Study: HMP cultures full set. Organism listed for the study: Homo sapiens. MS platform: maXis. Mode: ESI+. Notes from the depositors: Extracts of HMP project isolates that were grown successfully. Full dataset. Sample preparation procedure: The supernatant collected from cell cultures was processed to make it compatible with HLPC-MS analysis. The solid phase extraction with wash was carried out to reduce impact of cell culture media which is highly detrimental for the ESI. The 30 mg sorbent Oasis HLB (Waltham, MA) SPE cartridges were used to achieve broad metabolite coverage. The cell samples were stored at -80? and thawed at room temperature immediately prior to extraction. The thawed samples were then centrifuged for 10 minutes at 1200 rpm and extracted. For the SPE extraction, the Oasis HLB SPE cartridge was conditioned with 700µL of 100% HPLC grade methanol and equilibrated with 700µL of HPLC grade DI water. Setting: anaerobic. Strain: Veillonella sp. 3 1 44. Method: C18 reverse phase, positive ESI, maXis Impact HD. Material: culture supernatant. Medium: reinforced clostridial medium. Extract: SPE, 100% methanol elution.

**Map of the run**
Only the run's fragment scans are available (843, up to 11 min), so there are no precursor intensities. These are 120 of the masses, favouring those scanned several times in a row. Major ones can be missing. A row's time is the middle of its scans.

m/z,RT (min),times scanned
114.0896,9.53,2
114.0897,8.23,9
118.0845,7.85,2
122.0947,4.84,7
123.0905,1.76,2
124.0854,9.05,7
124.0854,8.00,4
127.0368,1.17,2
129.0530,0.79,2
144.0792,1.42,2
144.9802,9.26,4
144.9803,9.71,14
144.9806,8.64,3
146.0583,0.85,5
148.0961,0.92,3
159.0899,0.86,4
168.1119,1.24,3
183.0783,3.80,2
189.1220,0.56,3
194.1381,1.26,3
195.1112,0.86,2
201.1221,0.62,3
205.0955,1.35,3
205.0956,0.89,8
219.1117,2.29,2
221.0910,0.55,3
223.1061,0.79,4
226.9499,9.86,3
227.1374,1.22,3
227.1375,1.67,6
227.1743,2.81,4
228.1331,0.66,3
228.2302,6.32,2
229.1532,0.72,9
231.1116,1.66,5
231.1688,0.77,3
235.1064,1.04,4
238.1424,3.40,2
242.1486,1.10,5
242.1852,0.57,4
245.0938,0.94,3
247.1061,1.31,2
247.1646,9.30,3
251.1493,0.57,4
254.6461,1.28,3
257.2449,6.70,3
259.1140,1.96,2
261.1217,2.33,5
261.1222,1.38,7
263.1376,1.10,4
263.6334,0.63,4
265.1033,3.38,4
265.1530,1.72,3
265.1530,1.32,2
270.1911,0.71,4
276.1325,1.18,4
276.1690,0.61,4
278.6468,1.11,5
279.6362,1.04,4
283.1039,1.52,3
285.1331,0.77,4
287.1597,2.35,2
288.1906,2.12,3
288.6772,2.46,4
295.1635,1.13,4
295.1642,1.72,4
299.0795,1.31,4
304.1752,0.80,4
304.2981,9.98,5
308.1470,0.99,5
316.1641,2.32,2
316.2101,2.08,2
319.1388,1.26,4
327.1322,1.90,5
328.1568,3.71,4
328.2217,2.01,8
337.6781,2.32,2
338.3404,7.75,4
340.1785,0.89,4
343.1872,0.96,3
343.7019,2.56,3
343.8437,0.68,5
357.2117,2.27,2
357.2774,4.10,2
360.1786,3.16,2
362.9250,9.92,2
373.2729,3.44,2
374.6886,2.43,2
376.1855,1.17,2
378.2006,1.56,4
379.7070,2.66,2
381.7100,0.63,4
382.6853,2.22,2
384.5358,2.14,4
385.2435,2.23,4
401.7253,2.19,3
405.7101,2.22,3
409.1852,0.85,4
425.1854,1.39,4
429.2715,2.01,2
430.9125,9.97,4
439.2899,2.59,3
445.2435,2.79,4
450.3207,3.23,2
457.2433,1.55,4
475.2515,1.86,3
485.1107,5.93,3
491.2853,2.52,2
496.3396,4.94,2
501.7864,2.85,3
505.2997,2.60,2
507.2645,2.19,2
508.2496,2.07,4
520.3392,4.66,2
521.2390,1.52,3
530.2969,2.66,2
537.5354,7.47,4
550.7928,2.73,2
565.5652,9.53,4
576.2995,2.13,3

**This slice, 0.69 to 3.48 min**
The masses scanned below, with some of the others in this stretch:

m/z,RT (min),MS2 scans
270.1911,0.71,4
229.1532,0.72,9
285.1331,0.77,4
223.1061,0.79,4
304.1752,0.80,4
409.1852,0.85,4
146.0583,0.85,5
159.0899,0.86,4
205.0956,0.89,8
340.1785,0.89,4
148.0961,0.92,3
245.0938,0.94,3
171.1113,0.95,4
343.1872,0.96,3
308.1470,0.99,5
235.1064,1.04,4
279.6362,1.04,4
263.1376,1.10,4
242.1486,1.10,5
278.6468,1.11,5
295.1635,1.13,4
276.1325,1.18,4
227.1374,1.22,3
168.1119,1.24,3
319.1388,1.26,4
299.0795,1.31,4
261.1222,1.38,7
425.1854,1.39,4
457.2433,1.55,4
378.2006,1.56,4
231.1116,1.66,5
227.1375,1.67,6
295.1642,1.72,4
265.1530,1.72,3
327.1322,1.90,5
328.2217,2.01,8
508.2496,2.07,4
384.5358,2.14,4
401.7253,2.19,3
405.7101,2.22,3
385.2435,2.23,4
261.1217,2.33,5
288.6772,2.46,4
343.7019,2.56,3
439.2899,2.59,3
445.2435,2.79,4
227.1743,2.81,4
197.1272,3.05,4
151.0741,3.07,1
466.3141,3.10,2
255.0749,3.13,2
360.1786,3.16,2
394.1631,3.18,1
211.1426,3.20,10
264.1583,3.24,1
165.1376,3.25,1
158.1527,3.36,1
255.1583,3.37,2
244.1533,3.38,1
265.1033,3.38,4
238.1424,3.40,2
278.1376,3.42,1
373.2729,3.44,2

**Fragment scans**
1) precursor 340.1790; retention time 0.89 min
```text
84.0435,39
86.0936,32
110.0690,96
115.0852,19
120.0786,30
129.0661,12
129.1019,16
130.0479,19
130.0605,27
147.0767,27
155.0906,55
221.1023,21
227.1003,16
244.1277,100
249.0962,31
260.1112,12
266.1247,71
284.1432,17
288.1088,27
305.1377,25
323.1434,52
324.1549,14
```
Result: Tentative composition C18H22N5O2+. A better scan would help confirm this. Much of the strong signal is not assigned to this ion.

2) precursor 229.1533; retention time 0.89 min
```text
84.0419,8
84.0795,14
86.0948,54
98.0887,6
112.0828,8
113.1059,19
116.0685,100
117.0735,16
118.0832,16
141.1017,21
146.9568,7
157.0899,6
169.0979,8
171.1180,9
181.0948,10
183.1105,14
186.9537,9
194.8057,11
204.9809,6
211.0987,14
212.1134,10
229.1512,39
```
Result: Composition C11H21N2O3+; not identified further. A better scan would help confirm this. Much of the strong signal is not assigned to this ion.

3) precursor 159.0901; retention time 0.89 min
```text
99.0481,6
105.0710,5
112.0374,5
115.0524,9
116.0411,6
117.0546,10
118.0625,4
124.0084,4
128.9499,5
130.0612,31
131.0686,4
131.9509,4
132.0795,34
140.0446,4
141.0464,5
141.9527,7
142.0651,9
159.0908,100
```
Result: Losses from the precursor: HCN to 132.0795. By mass alone: 142.0651 C10H8N+, 117.0546 C5H9O3+.

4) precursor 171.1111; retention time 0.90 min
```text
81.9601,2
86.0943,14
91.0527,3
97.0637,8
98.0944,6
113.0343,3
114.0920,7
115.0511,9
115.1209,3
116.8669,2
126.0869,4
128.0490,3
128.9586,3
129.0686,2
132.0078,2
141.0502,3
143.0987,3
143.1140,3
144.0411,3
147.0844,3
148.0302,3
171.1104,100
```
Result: Not annotated.

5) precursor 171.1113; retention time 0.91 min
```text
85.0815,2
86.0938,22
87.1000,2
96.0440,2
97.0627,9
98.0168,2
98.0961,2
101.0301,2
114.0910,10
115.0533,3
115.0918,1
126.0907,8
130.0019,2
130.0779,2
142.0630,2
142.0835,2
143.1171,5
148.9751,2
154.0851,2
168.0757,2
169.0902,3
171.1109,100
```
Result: Composition C8H15N2O2+; not identified further. A better scan would help confirm this.

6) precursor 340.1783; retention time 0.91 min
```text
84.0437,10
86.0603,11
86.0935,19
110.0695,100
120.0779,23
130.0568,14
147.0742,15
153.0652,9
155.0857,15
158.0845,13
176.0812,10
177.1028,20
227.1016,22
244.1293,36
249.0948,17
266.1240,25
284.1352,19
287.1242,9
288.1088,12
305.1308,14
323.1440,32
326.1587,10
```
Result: Tentative composition C18H22N5O2+. A better scan would help confirm this. Much of the strong signal is not assigned to this ion.

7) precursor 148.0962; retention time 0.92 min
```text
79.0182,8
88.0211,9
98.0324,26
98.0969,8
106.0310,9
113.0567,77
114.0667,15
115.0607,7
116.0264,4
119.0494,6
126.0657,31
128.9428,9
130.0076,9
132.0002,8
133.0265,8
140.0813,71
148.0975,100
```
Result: Tentative composition C6H14NO3+.

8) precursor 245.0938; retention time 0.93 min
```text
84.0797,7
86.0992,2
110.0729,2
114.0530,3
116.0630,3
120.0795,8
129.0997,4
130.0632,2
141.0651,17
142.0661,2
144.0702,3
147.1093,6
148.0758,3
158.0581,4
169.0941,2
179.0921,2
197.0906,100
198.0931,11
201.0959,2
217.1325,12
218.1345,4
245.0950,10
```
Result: [M+H]+ of C10H16N2O3S; a weak lead is CSCCC1NC(=O)C2CC(O)CN2C1=O or something close to it. Confidence 0.59. Class: Carboxylic acids and derivatives.
Fragment ions:
245.0950 precursor
197.0906 C9H13N2O3+ loss of CH4S
141.0651 C6H9N2O2+ loss of C4H8OS
84.0797 C5H10N+ loss of C5H7NO3S

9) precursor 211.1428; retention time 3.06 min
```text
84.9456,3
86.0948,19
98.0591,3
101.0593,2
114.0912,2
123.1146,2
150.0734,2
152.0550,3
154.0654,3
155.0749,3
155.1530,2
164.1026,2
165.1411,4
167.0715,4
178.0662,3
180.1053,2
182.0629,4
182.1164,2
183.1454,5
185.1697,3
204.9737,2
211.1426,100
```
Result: Composition C11H19N2O2+; not identified further. A better scan would help confirm this.

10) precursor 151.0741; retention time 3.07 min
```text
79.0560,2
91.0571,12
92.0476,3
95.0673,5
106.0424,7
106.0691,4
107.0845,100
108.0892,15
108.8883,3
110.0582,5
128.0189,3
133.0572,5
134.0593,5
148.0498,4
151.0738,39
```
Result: C9H11O2+; most likely C9H10O2 as [M+H]+. No structure assigned. A better scan would help confirm this. Confidence 0.82.
Fragment ions:
151.0738 precursor
107.0845 C8H11+ loss of CO2
Candidates for C9H10O2 [M+H]+, with the chance of each:
3,4-Dimethylbenzoic acid, Cc1ccc(C(=O)O)cc1C 8%
3,5-dimethylbenzoic acid, Cc1cc(C)cc(C(=O)O)c1 5%
none of these 87%

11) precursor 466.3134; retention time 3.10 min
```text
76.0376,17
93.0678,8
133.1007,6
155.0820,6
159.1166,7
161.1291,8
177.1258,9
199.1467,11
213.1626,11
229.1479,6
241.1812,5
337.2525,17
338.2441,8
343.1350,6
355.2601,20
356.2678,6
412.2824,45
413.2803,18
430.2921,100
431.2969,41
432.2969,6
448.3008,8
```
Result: [M+H]+ of C26H43NO6; a weak lead is glycohyocholic acid, CC(CCC(=O)NCC(=O)O)C1CCC2C3C(O)C(O)C4CC(O)CCC4(C)C3CCC12C or something close to it. Confidence 0.56. Class: Steroids and steroid derivatives.
Fragment ions:
430.2921 C26H40NO4+ loss of 2 H2O
412.2824 C26H38NO3+ loss of 3 H2O
355.2601 C24H35O2+
337.2525 C24H33O+
213.1626 C16H21+
199.1467 C15H19+
177.1258 C12H17O+
159.1166 C12H15+
133.1007 C10H13+

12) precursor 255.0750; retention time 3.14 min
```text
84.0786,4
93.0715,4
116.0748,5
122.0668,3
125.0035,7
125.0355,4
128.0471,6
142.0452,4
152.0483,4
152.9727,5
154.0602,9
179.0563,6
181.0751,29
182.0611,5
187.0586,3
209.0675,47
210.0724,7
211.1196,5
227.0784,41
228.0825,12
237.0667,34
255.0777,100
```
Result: Composition C14H11N2O3+; not identified further. A better scan would help confirm this.

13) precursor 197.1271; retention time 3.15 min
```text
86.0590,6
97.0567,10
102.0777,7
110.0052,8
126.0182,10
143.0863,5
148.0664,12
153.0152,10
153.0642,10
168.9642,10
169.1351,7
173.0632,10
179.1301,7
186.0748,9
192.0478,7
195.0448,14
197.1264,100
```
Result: Tentative composition C10H17N2O2+. A better scan would help confirm this.

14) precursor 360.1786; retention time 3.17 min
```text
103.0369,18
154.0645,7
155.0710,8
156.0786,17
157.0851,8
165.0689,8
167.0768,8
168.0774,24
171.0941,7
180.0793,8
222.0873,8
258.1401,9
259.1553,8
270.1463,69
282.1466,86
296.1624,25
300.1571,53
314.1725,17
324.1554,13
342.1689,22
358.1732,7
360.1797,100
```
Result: Tentative composition C20H26NO5+. A better scan would help confirm this. Confidence 0.85.
Fragment ions:
342.1689 C20H24NO4+ loss of H2O
314.1725 C19H24NO3+ loss of CH2O2
300.1571 C18H22NO3+ loss of C2H4O2
296.1624 C19H22NO2+ loss of CH2O2 + H2O
282.1466 C18H20NO2+ loss of C2H6O3
270.1463 C17H20NO2+ loss of C3H6O3
180.0793 C13H10N+ loss of C7H16O5
168.0774 C9H12O3+•
165.0689 C13H9+ loss of C7H17NO5
157.0851 C8H13O3+
155.0710 C8H11O3+
154.0645 C11H8N+

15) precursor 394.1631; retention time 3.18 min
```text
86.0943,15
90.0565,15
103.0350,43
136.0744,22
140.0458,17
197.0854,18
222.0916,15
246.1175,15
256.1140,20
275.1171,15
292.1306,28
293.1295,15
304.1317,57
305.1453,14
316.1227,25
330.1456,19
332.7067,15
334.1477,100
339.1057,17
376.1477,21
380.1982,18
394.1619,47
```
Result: Tentative composition C23H24NO5+. A better scan would help confirm this.

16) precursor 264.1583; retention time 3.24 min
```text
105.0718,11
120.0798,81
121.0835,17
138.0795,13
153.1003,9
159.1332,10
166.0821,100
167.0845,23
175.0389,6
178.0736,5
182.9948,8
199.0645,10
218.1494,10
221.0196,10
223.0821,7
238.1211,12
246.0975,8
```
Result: Composition C15H22NO3+; not identified further. A better scan would help confirm this. Much of the strong signal is not assigned to this ion.

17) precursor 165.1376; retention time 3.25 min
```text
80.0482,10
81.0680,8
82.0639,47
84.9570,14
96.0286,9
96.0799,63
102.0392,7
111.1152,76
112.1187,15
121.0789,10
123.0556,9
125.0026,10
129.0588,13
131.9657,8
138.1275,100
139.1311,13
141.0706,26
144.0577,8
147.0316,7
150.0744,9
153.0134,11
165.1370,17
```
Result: Tentative composition C10H17N2+. A better scan would help confirm this. Confidence 0.88.
Fragment ions:
165.1370 precursor
138.1275 C9H16N+ loss of HCN
96.0799 C6H10N+ loss of C4H7N
82.0639 C5H8N+ loss of C5H9N
80.0482 C5H6N+ loss of C5H11N
Candidates for C10H16N2 [M+H]+, with the chance of each:
2,2,5,5-tetramethylhexanedinitrile, CC(C)(C#N)CCC(C)(C)C#N 8%
2,5-diisocyano-2,5-dimethylhexane, [C-]#[N+]C(C)(C)CCC(C)(C)[N+]#[C-] 6%
none of these 86%

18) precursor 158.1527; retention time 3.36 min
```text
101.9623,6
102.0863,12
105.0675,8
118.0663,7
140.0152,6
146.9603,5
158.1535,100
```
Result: Tentative composition C9H20NO+. A better scan would help confirm this.

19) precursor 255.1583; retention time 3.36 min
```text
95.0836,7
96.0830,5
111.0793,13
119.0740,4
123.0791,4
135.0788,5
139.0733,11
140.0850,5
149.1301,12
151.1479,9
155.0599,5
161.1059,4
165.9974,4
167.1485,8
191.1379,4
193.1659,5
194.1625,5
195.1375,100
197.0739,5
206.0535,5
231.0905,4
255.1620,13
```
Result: Composition C12H24NaO4+; not identified further. A better scan would help confirm this. Confidence 0.92.
Fragment ions:
195.1375 C12H19O2+
151.1479 C11H19+
139.0733 C6H12NaO2+ loss of C6H12O2
135.0788 C7H12NaO+ loss of C5H12O3
111.0793 C7H11O+

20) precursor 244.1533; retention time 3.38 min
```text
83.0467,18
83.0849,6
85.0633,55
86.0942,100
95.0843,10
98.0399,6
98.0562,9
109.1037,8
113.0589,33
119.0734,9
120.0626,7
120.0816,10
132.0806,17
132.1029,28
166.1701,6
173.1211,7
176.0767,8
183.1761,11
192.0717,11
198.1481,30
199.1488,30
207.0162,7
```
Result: Composition C12H22NO4+; not identified further. A better scan would help confirm this. Much of the strong signal is not assigned to this ion.

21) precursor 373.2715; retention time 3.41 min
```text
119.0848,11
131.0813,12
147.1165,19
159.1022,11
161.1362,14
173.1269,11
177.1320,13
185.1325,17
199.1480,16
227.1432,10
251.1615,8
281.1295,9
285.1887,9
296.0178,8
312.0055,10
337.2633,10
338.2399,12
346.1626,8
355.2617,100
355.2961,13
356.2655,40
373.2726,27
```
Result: Tentative composition C24H37O3+. Confidence 0.53.
Fragment ions:
373.2726 precursor
355.2617 C24H35O2+ loss of H2O
251.1615 C15H23O3+ loss of C9H14
227.1432 C16H19O+ loss of C8H18O2
199.1480 C15H19+ loss of C9H18O3
185.1325 C14H17+ loss of C10H20O3
159.1022 C8H15O3+
147.1165 C11H15+
119.0848 C9H11+

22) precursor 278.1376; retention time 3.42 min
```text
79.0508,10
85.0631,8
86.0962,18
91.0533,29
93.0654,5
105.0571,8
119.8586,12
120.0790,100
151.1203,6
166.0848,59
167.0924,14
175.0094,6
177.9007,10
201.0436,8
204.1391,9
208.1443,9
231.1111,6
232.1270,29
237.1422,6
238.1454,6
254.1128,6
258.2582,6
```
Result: C15H20NO4+; most likely C15H19NO4 as [M+H]+. No structure assigned.

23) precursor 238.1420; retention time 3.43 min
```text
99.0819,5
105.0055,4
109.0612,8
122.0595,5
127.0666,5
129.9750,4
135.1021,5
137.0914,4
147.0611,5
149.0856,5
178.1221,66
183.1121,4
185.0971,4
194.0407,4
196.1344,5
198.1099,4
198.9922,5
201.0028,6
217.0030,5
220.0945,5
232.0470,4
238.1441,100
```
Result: C13H20NO3+; most likely C13H19NO3 as [M+H]+. No structure assigned. A better scan would help confirm this. Confidence 0.76.
Fragment ions:
238.1441 precursor
178.1221 C11H16NO+ loss of C2H4O2
135.1021 C6H15O3+ loss of C7H5N
122.0595 C7H8NO+ loss of C6H12O2

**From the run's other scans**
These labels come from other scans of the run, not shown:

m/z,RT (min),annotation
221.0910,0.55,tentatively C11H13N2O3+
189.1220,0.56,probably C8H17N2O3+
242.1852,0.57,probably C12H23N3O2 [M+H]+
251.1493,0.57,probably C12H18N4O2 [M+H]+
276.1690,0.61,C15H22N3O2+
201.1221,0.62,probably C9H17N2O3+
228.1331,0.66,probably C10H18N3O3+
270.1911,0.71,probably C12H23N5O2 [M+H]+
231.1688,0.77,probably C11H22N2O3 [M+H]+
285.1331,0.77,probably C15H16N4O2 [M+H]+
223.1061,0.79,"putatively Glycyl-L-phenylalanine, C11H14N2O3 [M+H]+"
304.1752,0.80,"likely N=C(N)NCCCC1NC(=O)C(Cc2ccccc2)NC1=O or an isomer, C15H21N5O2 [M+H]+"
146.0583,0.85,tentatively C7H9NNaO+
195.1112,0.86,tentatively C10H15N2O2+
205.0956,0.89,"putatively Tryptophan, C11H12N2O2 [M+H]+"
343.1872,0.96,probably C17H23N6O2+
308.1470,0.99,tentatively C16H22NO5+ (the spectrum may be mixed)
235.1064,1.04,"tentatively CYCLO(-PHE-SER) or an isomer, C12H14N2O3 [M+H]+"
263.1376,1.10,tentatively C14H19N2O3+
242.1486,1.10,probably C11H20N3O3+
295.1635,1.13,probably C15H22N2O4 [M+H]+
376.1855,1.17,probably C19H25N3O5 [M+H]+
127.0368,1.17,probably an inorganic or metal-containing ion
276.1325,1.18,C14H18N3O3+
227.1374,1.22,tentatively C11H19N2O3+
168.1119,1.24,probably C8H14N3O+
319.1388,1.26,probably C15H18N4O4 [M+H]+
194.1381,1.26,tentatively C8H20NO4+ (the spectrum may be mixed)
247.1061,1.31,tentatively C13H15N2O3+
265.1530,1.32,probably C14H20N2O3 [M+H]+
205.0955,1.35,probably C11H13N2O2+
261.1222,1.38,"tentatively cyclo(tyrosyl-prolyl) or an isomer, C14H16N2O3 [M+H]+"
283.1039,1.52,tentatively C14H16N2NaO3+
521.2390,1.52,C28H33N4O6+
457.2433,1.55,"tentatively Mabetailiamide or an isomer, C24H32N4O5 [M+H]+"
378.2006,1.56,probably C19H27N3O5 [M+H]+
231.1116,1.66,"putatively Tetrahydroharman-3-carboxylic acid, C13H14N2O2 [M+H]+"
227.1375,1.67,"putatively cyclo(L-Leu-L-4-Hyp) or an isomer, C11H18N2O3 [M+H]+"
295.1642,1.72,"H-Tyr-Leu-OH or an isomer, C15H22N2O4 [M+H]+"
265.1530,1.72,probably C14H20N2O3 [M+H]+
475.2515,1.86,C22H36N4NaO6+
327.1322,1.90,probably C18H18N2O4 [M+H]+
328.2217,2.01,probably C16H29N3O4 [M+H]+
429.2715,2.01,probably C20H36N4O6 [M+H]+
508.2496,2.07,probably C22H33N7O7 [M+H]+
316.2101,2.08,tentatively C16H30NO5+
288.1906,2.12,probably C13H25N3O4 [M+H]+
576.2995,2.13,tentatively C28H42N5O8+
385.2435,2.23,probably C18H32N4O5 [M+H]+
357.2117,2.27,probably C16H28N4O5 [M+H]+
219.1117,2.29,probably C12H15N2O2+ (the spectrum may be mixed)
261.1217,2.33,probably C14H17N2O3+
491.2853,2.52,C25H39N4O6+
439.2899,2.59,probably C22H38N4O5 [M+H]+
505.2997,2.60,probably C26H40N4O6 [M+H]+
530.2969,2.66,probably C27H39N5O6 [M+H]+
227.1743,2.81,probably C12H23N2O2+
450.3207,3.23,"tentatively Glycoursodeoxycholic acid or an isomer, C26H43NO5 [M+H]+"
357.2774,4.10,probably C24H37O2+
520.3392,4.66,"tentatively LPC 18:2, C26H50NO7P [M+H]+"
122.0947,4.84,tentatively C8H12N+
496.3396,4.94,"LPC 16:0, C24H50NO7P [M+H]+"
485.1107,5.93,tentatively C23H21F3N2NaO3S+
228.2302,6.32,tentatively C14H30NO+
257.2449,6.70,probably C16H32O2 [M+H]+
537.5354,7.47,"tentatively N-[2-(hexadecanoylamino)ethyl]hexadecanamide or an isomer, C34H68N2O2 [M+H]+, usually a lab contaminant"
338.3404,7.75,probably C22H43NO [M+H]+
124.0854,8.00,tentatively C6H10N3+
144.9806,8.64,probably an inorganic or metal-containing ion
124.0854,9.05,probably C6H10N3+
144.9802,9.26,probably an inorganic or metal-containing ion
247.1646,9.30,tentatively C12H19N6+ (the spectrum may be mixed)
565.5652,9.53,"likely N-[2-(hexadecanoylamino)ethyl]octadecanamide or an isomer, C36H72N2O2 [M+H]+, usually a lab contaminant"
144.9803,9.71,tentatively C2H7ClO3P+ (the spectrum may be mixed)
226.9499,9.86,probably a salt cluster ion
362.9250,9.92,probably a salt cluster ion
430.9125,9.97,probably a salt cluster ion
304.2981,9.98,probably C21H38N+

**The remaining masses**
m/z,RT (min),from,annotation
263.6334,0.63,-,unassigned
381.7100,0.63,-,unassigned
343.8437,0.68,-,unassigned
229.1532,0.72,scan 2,probably C11H21N2O3+ (the spectrum may be mixed)
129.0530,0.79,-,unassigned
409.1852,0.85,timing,probably [2M+H]+ of the molecule that gives 205.0956 (putatively Tryptophan)
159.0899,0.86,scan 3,unassigned
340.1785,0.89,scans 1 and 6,tentatively C18H22N5O2+ (the spectrum may be mixed)
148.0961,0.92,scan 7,tentatively C6H14NO3+
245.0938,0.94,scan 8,"tentatively CSCCC1NC(=O)C2CC(O)CN2C1=O or an isomer, C10H16N2O3S [M+H]+"
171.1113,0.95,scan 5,probably C8H15N2O2+
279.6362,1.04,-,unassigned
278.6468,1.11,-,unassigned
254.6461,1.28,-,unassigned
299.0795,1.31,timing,probably [M+K]+ of the molecule that gives 261.1222 (tentatively cyclo(tyrosyl-prolyl) or an isomer)
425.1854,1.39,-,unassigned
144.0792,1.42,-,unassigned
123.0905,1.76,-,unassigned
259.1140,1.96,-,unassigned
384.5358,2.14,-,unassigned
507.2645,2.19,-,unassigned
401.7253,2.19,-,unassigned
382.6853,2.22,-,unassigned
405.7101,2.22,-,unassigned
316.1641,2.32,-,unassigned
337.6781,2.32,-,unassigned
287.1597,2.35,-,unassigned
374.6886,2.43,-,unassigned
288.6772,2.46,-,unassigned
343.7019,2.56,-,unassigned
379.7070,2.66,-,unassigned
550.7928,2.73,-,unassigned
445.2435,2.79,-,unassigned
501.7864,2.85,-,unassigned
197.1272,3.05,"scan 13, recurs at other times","tentatively C10H17N2O2+ (perhaps background, or a peak's tail)"
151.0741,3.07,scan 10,probably C9H10O2 [M+H]+
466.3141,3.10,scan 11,"tentatively glycohyocholic acid or an isomer, C26H43NO6 [M+H]+"
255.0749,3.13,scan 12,probably C14H11N2O3+
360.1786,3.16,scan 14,tentatively C20H26NO5+
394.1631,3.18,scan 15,tentatively C23H24NO5+
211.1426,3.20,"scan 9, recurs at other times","probably C11H19N2O2+ (perhaps background, or a peak's tail)"
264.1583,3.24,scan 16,probably C15H22NO3+ (the spectrum may be mixed)
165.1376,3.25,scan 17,tentatively C10H17N2+
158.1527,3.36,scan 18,tentatively C9H20NO+
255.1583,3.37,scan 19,probably C12H24NaO4+
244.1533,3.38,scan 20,probably C12H22NO4+ (the spectrum may be mixed)
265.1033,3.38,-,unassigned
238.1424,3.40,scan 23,probably C13H19NO3 [M+H]+
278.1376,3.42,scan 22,probably C15H19NO4 [M+H]+
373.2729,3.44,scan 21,tentatively C24H37O3+
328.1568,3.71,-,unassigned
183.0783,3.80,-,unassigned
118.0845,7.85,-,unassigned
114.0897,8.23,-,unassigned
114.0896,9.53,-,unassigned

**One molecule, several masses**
- At 0.89 min, 2 masses probably come from one molecule, putatively Tryptophan (C11H12N2O2): 205.0956 [M+H]+ and 409.1852 [2M+H]+.
- At 1.38 min, 2 masses probably come from one molecule, tentatively cyclo(tyrosyl-prolyl) or an isomer (C14H16N2O3): 261.1222 [M+H]+ and 299.0795 [M+K]+.